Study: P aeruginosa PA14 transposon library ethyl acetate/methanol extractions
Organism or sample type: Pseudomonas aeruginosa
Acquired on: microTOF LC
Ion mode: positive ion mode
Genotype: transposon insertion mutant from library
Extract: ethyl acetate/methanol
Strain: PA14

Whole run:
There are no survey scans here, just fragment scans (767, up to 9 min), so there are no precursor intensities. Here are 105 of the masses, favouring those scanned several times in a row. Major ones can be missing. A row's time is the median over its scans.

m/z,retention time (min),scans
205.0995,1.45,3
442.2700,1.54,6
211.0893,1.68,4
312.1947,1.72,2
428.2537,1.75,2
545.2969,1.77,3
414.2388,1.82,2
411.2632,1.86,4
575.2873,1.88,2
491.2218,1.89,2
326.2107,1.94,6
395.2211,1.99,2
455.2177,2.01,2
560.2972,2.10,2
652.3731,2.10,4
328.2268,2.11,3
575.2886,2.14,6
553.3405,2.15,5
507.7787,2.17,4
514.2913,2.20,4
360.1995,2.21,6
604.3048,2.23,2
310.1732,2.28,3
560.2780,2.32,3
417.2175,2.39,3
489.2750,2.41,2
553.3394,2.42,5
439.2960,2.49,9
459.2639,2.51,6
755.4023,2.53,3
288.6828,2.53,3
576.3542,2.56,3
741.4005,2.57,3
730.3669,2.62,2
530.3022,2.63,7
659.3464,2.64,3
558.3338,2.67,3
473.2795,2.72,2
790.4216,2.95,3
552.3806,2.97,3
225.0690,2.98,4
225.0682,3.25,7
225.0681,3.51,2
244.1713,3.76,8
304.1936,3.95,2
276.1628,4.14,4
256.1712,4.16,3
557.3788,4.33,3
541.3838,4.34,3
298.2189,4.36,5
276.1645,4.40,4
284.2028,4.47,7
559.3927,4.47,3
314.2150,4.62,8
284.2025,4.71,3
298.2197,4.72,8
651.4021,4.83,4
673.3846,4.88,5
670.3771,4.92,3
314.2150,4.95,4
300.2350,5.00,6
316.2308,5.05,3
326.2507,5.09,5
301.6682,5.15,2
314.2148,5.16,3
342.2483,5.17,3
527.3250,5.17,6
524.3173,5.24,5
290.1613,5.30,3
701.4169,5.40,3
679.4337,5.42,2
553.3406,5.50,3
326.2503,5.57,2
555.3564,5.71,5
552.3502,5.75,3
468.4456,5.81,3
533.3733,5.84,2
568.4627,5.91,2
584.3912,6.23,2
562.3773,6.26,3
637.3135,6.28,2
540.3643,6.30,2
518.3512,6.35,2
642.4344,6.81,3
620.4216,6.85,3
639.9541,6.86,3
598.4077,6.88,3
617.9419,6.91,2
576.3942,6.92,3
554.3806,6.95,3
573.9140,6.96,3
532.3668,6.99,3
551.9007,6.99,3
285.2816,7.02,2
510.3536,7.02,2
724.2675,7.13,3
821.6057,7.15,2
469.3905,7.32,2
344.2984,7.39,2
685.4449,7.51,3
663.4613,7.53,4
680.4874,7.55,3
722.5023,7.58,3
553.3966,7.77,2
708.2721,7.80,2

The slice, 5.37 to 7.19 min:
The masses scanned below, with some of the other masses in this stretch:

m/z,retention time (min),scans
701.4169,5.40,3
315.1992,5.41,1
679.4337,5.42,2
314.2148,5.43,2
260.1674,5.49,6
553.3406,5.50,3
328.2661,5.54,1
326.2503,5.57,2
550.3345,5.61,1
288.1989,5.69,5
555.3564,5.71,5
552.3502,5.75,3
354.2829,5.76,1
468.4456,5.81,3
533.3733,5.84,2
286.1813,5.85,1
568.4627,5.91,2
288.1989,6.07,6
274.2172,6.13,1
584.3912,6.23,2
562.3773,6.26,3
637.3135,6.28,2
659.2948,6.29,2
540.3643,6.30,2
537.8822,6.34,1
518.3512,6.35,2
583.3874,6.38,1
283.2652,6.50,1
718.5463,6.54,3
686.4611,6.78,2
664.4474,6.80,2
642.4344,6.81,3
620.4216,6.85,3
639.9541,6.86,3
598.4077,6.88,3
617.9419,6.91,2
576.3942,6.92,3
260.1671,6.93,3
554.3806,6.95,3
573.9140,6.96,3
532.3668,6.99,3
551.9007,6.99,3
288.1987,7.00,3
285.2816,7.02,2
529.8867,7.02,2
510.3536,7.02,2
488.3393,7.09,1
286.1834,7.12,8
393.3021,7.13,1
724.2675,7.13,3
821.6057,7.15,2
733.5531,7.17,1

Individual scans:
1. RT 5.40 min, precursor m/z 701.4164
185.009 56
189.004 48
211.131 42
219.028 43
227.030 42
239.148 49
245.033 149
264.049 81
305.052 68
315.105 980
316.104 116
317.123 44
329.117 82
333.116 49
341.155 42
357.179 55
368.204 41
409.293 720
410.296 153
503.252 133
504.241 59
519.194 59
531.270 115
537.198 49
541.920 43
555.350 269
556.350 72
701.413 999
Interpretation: Best ion formula, uncertain: C34H62NaO13+. A better scan would help confirm this.
Ranked candidates for C34H62O13 [M+Na]+:
  CCCCCCCCCC(CC(=O)O)OC(=O)CC(CCCCCCC)OC1OC(C)C(O)C(O)C1OC1OC(C)C(O)C(O)C1O (24%)
  other (76%)
Peaks:
  701.413 = C34H62NaO13+ precursor
  555.350 = C28H52NaO9+
  305.052 = C11H13O10+
  239.148 = C10H23O6+
  189.004 = C6H5O7+
  185.009 = C7H5O6+

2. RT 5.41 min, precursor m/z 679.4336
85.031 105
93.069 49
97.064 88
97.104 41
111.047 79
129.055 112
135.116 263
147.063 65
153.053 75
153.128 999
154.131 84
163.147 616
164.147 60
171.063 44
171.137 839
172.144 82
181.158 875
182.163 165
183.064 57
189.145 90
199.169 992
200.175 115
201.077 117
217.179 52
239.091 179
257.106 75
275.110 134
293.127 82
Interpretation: [M+H]+ of C34H62O13; a weak lead is CCCCCCCCCC(CC(=O)OC(CCCCCCC)CC(=O)O)OC1OC(C)C(O)C(O)C1OC1OC(C)C(O)C(O)C1O or something close to it. Class: Fatty Acyls.
Ranked candidates for C34H62O13 [M+H]+:
  CCCCCCCCCC(CC(=O)OC(CCCCCCC)CC(=O)O)OC1OC(C)C(O)C(O)C1OC1OC(C)C(O)C(O)C1O (18%)
  CCCCCCCCCC(CC(=O)O)OC(=O)CC(CCCCCCC)OC1OC(C)C(O)C(O)C1OC1OC(C)C(O)C(O)C1O (14%)
  other (68%)
Peaks:
  275.110 = C12H19O7+
  239.091 = C12H15O5+
  217.179 = C12H25O3+
  201.077 = C9H13O5+
  199.169 = C12H23O2+
  183.064 = C9H11O4+
  181.158 = C12H21O+
  171.137 = C10H19O2+
  163.147 = C12H19+
  153.128 = C10H17O+
  153.053 = C8H9O3+
  135.116 = C10H15+
  129.055 = C6H9O3+
  97.064 = C6H9O+
  93.069 = C7H9+

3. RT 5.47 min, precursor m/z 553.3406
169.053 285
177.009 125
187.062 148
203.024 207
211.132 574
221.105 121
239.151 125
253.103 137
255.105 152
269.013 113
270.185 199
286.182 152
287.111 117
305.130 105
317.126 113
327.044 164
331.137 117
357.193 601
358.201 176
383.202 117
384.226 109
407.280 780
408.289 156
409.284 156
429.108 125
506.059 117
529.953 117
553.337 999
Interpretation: Likely formula C28H50O9 ([M+Na]+, ion C28H50NaO9+). Class: Fatty Acyls. A better scan would help confirm this.
Ranked candidates for C28H50O9 [M+Na]+:
  CCCCCCC=CCC(CC(=O)OC(CCCCCCC)CC(=O)O)OC1OC(C)C(O)C(O)C1O (18%)
  CCCCCCCC=CC(CC(=O)O)OC(=O)CC(CCCCCCC)OC1OC(C)C(O)C(O)C1O (in silico) (6%)
  other (76%)
Peaks:
  553.337 = C28H50NaO9+ precursor
  357.193 = C18H29O7+
  317.126 = C14H21O8+
  255.105 = C9H19O8+
  239.151 = C10H23O6+
  187.062 = C8H11O5+

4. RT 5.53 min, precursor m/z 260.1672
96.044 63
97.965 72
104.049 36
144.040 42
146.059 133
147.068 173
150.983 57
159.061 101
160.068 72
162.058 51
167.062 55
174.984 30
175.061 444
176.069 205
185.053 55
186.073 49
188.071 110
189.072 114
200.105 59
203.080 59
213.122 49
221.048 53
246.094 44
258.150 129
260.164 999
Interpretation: Best ion formula, uncertain: C16H22NO2+.
Ranked candidates for C16H21NO2 [M+H]+:
  2-heptyl-3-hydroxy-4(1H)-Quinolone, CCCCCCCc1nc2ccccc2c(O)c1O (25%)
  other (75%)
Peaks:
  260.164 = C16H22NO2+ precursor
  200.105 = C13H14NO+ loss of C3H8O
  188.071 = C11H10NO2+ loss of C5H12
  176.069 = C10H10NO2+ loss of C6H12
  146.059 = C9H8NO+
  104.049 = C7H6N+
  96.044 = C5H6NO+

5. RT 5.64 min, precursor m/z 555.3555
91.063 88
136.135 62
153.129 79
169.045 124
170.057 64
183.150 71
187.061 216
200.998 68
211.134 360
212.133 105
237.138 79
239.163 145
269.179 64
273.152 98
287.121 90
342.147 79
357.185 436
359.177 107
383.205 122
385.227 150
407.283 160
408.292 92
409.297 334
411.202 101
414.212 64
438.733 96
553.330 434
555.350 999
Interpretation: Best ion formula, uncertain: C28H52NaO9+. A better scan would help confirm this.

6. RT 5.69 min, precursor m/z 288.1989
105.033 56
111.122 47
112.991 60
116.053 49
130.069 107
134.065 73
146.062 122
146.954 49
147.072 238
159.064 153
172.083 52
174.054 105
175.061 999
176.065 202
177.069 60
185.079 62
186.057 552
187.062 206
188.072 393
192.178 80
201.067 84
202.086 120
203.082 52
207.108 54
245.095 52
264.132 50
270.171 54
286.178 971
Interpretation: Reads as calcium adduct ion (CaC17H30N+).

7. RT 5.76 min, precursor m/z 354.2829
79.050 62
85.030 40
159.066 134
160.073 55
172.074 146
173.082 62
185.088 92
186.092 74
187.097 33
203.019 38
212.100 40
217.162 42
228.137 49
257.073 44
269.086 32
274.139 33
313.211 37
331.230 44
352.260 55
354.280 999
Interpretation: Best ion formula, uncertain: C24H36NO+. A better scan would help confirm this.

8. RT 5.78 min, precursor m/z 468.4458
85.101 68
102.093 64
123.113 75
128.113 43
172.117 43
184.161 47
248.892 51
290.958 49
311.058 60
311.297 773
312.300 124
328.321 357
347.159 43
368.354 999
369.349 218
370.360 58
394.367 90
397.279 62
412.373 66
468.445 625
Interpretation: [M+H]+ of C29H57NO3; a weak lead is CCCCCCCCCCCCCCCCCC(=O)OCCN1C(C)(C)CC(O)CC1(C)C or something close to it. A better scan would help confirm this.
Peaks:
  468.445 = C29H58NO3+ precursor
  394.367 = C25H48NO2+ loss of C4H10O
  369.349 = C27H45+
  368.354 = C23H46NO2+
  328.321 = C20H42NO2+
  311.297 = C20H39O2+
  102.093 = C5H12NO+
  85.101 = C6H13+

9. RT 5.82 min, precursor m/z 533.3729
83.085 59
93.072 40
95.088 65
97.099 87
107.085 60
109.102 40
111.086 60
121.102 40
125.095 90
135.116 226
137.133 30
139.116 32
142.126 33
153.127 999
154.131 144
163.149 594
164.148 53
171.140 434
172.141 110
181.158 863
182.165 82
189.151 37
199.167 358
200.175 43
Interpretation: [M+H]+ of C28H52O9; a weak lead is CCCCCCCCCC(CC(=O)OC(CCCCCCC)CC(=O)O)OC1OC(C)C(O)C(O)C1O or something close to it. Class: Fatty Acyls.
Ranked candidates for C28H52O9 [M+H]+:
  CCCCCCCCCC(CC(=O)OC(CCCCCCC)CC(=O)O)OC1OC(C)C(O)C(O)C1O (26%)
  CCCCCCCCCC(CC(=O)O)OC(=O)CC(CCCCCCC)OC1OC(C)C(O)C(O)C1O (18%)
  other (56%)
Peaks:
  199.167 = C12H23O2+
  181.158 = C12H21O+
  171.140 = C10H19O2+
  163.149 = C12H19+
  153.127 = C10H17O+
  135.116 = C10H15+
  125.095 = C8H13O+
  121.102 = C9H13+
  107.085 = C8H11+
  83.085 = C6H11+

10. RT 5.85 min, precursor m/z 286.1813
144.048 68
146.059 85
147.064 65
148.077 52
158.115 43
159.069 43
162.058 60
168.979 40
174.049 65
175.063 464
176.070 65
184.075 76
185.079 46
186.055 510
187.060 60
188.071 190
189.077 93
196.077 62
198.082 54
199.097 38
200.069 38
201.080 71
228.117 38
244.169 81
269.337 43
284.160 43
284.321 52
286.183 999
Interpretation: Likely formula C18H23NO2 ([M+H]+, ion C18H24NO2+).
Ranked candidates for C18H23NO2 [M+H]+:
  1-hydroxy-2-(non-1-en-1-yl)quinolin-4-one, CCCCCCCC=Cc1cc(=O)c2ccccc2n1O (33%)
  1-hydroxy-2-[(E)-non-2-enyl]quinolin-4-one, CCCCCCC=CCc1cc(=O)c2ccccc2n1O (8%)
  3-(3-cyclohexylpropyl)-4-hydroxy-1H-quinolin-2-one, O=c1[nH]c2ccccc2c(O)c1CCCC1CCCCC1 (3%)
  other (56%)
Peaks:
  286.183 = C18H24NO2+ precursor
  244.169 = C16H22NO+ loss of C2H2O
  200.069 = C12H10NO2+ loss of C6H14
  188.071 = C11H10NO2+ loss of C7H14
  186.055 = C11H8NO2+
  184.075 = C12H10NO+
  176.070 = C10H10NO2+
  148.077 = C9H10NO+
  146.059 = C9H8NO+

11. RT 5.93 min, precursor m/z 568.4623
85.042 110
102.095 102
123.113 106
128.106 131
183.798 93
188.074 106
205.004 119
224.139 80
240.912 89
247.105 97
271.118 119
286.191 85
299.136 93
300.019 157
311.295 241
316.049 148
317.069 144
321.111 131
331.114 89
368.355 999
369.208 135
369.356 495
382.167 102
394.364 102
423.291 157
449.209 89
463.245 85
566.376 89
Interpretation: Likely formula C33H61NO6 ([M+H]+, ion C33H62NO6+). A better scan would help confirm this.
Ranked candidates for C33H61NO6 [M+H]+:
  CCCCCCCCCCCCCCCCCC(=O)OCCN1C(C)(C)CC(OC(=O)CCC(=O)O)CC1(C)C (in silico) (16%)
  other (84%)
Peaks:
  394.364 = C25H48NO2+
  368.355 = C23H46NO2+
  311.295 = C20H39O2+
  271.118 = C13H19O6+
  128.106 = C7H14NO+

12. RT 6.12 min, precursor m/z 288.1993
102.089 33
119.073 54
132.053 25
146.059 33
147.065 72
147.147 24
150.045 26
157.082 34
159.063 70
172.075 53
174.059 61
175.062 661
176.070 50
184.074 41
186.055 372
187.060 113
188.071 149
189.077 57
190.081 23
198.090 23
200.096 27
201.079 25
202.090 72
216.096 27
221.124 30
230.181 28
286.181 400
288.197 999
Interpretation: Reads as calcium adduct ion (CaC17H30N+).

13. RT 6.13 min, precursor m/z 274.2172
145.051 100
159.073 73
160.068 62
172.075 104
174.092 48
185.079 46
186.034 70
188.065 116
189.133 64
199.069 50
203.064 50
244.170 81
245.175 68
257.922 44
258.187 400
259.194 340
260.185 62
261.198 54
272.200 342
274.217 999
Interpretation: Best ion formula, uncertain: C18H28NO+. A better scan would help confirm this.

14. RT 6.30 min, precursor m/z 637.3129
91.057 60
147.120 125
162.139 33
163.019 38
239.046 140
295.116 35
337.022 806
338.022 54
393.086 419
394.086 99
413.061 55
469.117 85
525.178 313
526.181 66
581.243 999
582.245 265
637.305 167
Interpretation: Best ion formula, uncertain: C33H51O8P2+.
Ranked candidates for C33H50O8P2 [M+H]+:
  CC(C)(C)c1ccc(OP2(=O)OCC3(CO2)COP(=O)(Oc2ccc(C(C)(C)C)cc2C(C)(C)C)OC3)c(C(C)(C)C)c1 (47%)
  other (53%)
Peaks:
  637.305 = C33H51O8P2+ precursor
  581.243 = C29H43O8P2+ loss of C4H8
  525.178 = C25H35O8P2+
  469.117 = C21H27O8P2+
  393.086 = C15H23O8P2+

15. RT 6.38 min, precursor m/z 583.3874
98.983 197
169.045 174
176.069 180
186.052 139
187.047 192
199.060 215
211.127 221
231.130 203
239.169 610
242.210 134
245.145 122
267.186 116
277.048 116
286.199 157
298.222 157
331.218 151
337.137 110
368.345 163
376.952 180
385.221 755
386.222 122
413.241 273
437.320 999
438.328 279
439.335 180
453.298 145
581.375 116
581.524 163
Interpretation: The ion is C30H56NaO9+. A better scan would help confirm this.

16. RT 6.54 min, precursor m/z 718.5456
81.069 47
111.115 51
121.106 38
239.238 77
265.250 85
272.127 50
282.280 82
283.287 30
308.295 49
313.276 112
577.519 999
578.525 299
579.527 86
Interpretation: A weak lead: PE 34:1, C39H76NO8P, [M+H]+. A better scan would help confirm this.
Peaks:
  577.519 = C37H69O4+
  308.295 = C20H38NO+
  282.280 = C18H36NO+
  265.250 = C18H33O+
  239.238 = C16H31O+
  111.115 = C8H15+
  81.069 = C6H9+

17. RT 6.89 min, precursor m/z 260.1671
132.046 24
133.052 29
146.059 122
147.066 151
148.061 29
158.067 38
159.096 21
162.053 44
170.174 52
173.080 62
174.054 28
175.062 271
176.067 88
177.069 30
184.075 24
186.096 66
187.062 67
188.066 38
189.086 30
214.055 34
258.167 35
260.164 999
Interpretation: [M+H]+ of C16H21NO2; best candidate, uncertain: 2-heptyl-3-hydroxy-4(1H)-Quinolone, CCCCCCCc1nc2ccccc2c(O)c1O.

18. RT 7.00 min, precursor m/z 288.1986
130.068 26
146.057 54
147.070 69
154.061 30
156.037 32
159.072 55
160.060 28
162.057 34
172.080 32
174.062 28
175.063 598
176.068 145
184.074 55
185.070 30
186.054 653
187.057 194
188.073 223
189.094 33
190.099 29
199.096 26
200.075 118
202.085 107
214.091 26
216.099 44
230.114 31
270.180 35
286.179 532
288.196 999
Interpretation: Reads as calcium adduct ion (CaC17H30N+).

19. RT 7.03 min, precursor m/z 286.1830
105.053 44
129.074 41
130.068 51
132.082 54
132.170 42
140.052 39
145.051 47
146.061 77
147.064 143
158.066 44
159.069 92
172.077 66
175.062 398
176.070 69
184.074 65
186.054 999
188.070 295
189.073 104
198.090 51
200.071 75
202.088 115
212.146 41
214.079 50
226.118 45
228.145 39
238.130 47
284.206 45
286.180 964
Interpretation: Best ion formula, uncertain: C18H24NO2+. Class: Quinolines and derivatives.
Ranked candidates for C18H23NO2 [M+H]+:
  1-hydroxy-2-(non-1-en-1-yl)quinolin-4-one, CCCCCCCC=Cc1cc(=O)c2ccccc2n1O (38%)
  1-hydroxy-2-[(E)-non-2-enyl]quinolin-4-one, CCCCCCC=CCc1cc(=O)c2ccccc2n1O (4%)
  other (58%)
Peaks:
  286.180 = C18H24NO2+ precursor
  202.088 = C12H12NO2+ loss of C6H12
  200.071 = C12H10NO2+ loss of C6H14
  198.090 = C13H12NO+ loss of C5H12O
  188.070 = C11H10NO2+ loss of C7H14
  186.054 = C11H8NO2+
  176.070 = C10H10NO2+
  172.077 = C11H10NO+
  146.061 = C9H8NO+
  132.082 = C9H10N+

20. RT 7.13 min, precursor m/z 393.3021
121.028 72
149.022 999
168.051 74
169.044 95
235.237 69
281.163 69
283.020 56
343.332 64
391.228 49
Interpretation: Best ion formula, uncertain: C22H42NaO4+. A better scan would help confirm this.

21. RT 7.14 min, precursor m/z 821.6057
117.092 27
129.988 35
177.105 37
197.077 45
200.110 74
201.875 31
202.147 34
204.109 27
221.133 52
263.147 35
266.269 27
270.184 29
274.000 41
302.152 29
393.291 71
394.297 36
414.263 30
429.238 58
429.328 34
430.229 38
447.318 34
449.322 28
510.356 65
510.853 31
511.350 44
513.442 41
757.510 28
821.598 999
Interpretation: Best ion formula, uncertain: C48H86O8P+. A better scan would help confirm this.
Peaks:
  821.598 = C48H86O8P+ precursor
  513.442 = C31H62O3P+
  511.350 = C29H52O5P+
  221.133 = C17H17+
  117.092 = C6H13O2+

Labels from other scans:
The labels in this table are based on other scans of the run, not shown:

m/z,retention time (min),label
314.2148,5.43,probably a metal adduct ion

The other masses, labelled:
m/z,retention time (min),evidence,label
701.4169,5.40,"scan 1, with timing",probably [M+Na]+ of the molecule that gives 679.4337 (C34H62O13)
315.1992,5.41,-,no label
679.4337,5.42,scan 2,"tentatively CCCCCCCCCC(CC(=O)OC(CCCCCCC)CC(=O)O)OC1OC(C)C(O)C(O)C1OC1OC(C)C(O)C(O)C1O or an isomer, C34H62O13 [M+H]+"
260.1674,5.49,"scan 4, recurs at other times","tentatively C16H22NO2+ (perhaps background, or a peak's tail)"
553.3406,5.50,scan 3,probably C28H50O9 [M+Na]+
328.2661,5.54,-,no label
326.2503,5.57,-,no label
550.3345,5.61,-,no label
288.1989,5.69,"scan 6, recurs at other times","probably a calcium adduct ion (perhaps background, or a peak's tail)"
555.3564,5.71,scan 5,tentatively C28H52NaO9+
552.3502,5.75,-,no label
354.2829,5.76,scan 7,tentatively C24H36NO+
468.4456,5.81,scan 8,"tentatively CCCCCCCCCCCCCCCCCC(=O)OCCN1C(C)(C)CC(O)CC1(C)C or an isomer, C29H57NO3 [M+H]+, usually a lab contaminant"
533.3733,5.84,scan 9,"tentatively CCCCCCCCCC(CC(=O)OC(CCCCCCC)CC(=O)O)OC1OC(C)C(O)C(O)C1O or an isomer, C28H52O9 [M+H]+"
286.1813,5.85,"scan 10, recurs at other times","probably C18H23NO2 [M+H]+ (perhaps background, or a peak's tail)"
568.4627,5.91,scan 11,probably C33H61NO6 [M+H]+
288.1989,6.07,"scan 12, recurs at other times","probably a calcium adduct ion (perhaps background, or a peak's tail)"
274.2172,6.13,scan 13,tentatively C18H28NO+
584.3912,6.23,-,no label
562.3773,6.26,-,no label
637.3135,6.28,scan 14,tentatively C33H51O8P2+
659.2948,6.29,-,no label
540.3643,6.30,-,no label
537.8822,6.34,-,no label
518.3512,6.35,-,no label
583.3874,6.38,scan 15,probably C30H56NaO9+
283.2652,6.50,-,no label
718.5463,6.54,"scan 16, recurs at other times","tentatively PE 34:1, C39H76NO8P [M+H]+ (perhaps background, or a peak's tail)"
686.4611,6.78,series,"probably a PEG-type polymer or detergent, in a series with steps of C2H4O"
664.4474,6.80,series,"probably a PEG-type polymer or detergent, in a series with steps of C2H4O"
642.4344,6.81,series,"probably a PEG-type polymer or detergent, in a series with steps of C2H4O"
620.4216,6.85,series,"probably a PEG-type polymer or detergent, in a series with steps of C2H4O"
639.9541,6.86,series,"probably a PEG-type polymer or detergent, in a series with steps of C2H4O"
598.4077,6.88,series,"probably a PEG-type polymer or detergent, in a series with steps of C2H4O"
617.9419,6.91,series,"probably a PEG-type polymer or detergent, in a series with steps of C2H4O"
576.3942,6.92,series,"probably a PEG-type polymer or detergent, in a series with steps of C2H4O"
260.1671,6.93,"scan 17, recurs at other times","tentatively 2-heptyl-3-hydroxy-4(1H)-Quinolone, C16H21NO2 [M+H]+ (perhaps background, or a peak's tail)"
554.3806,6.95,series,"probably a PEG-type polymer or detergent, in a series with steps of C2H4O"
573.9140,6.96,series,"probably a PEG-type polymer or detergent, in a series with steps of C2H4O"
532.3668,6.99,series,"probably a PEG-type polymer or detergent, in a series with steps of C2H4O"
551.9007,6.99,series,"probably a PEG-type polymer or detergent, in a series with steps of C2H4O"
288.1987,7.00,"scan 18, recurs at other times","probably a calcium adduct ion (perhaps background, or a peak's tail)"
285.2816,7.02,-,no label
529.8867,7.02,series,"probably a PEG-type polymer or detergent, in a series with steps of C2H4O"
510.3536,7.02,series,"probably a PEG-type polymer or detergent, in a series with steps of C2H4O"
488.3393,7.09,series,"probably a PEG-type polymer or detergent, in a series with steps of C2H4O"
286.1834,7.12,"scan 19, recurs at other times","tentatively C18H24NO2+ (perhaps background, or a peak's tail)"
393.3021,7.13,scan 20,tentatively C22H42NaO4+
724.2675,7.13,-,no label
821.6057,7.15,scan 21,tentatively C48H86O8P+
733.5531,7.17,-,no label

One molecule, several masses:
- At 5.42 min, 2 masses probably come from one molecule, tentatively CCCCCCCCCC(CC(=O)OC(CCCCCCC)CC(=O)O)OC1OC(C)C(O)C(O)C1OC1OC(C)C(O)C(O)C1O or an isomer (C34H62O13): 679.4337 [M+H]+ and 701.4169 [M+Na]+.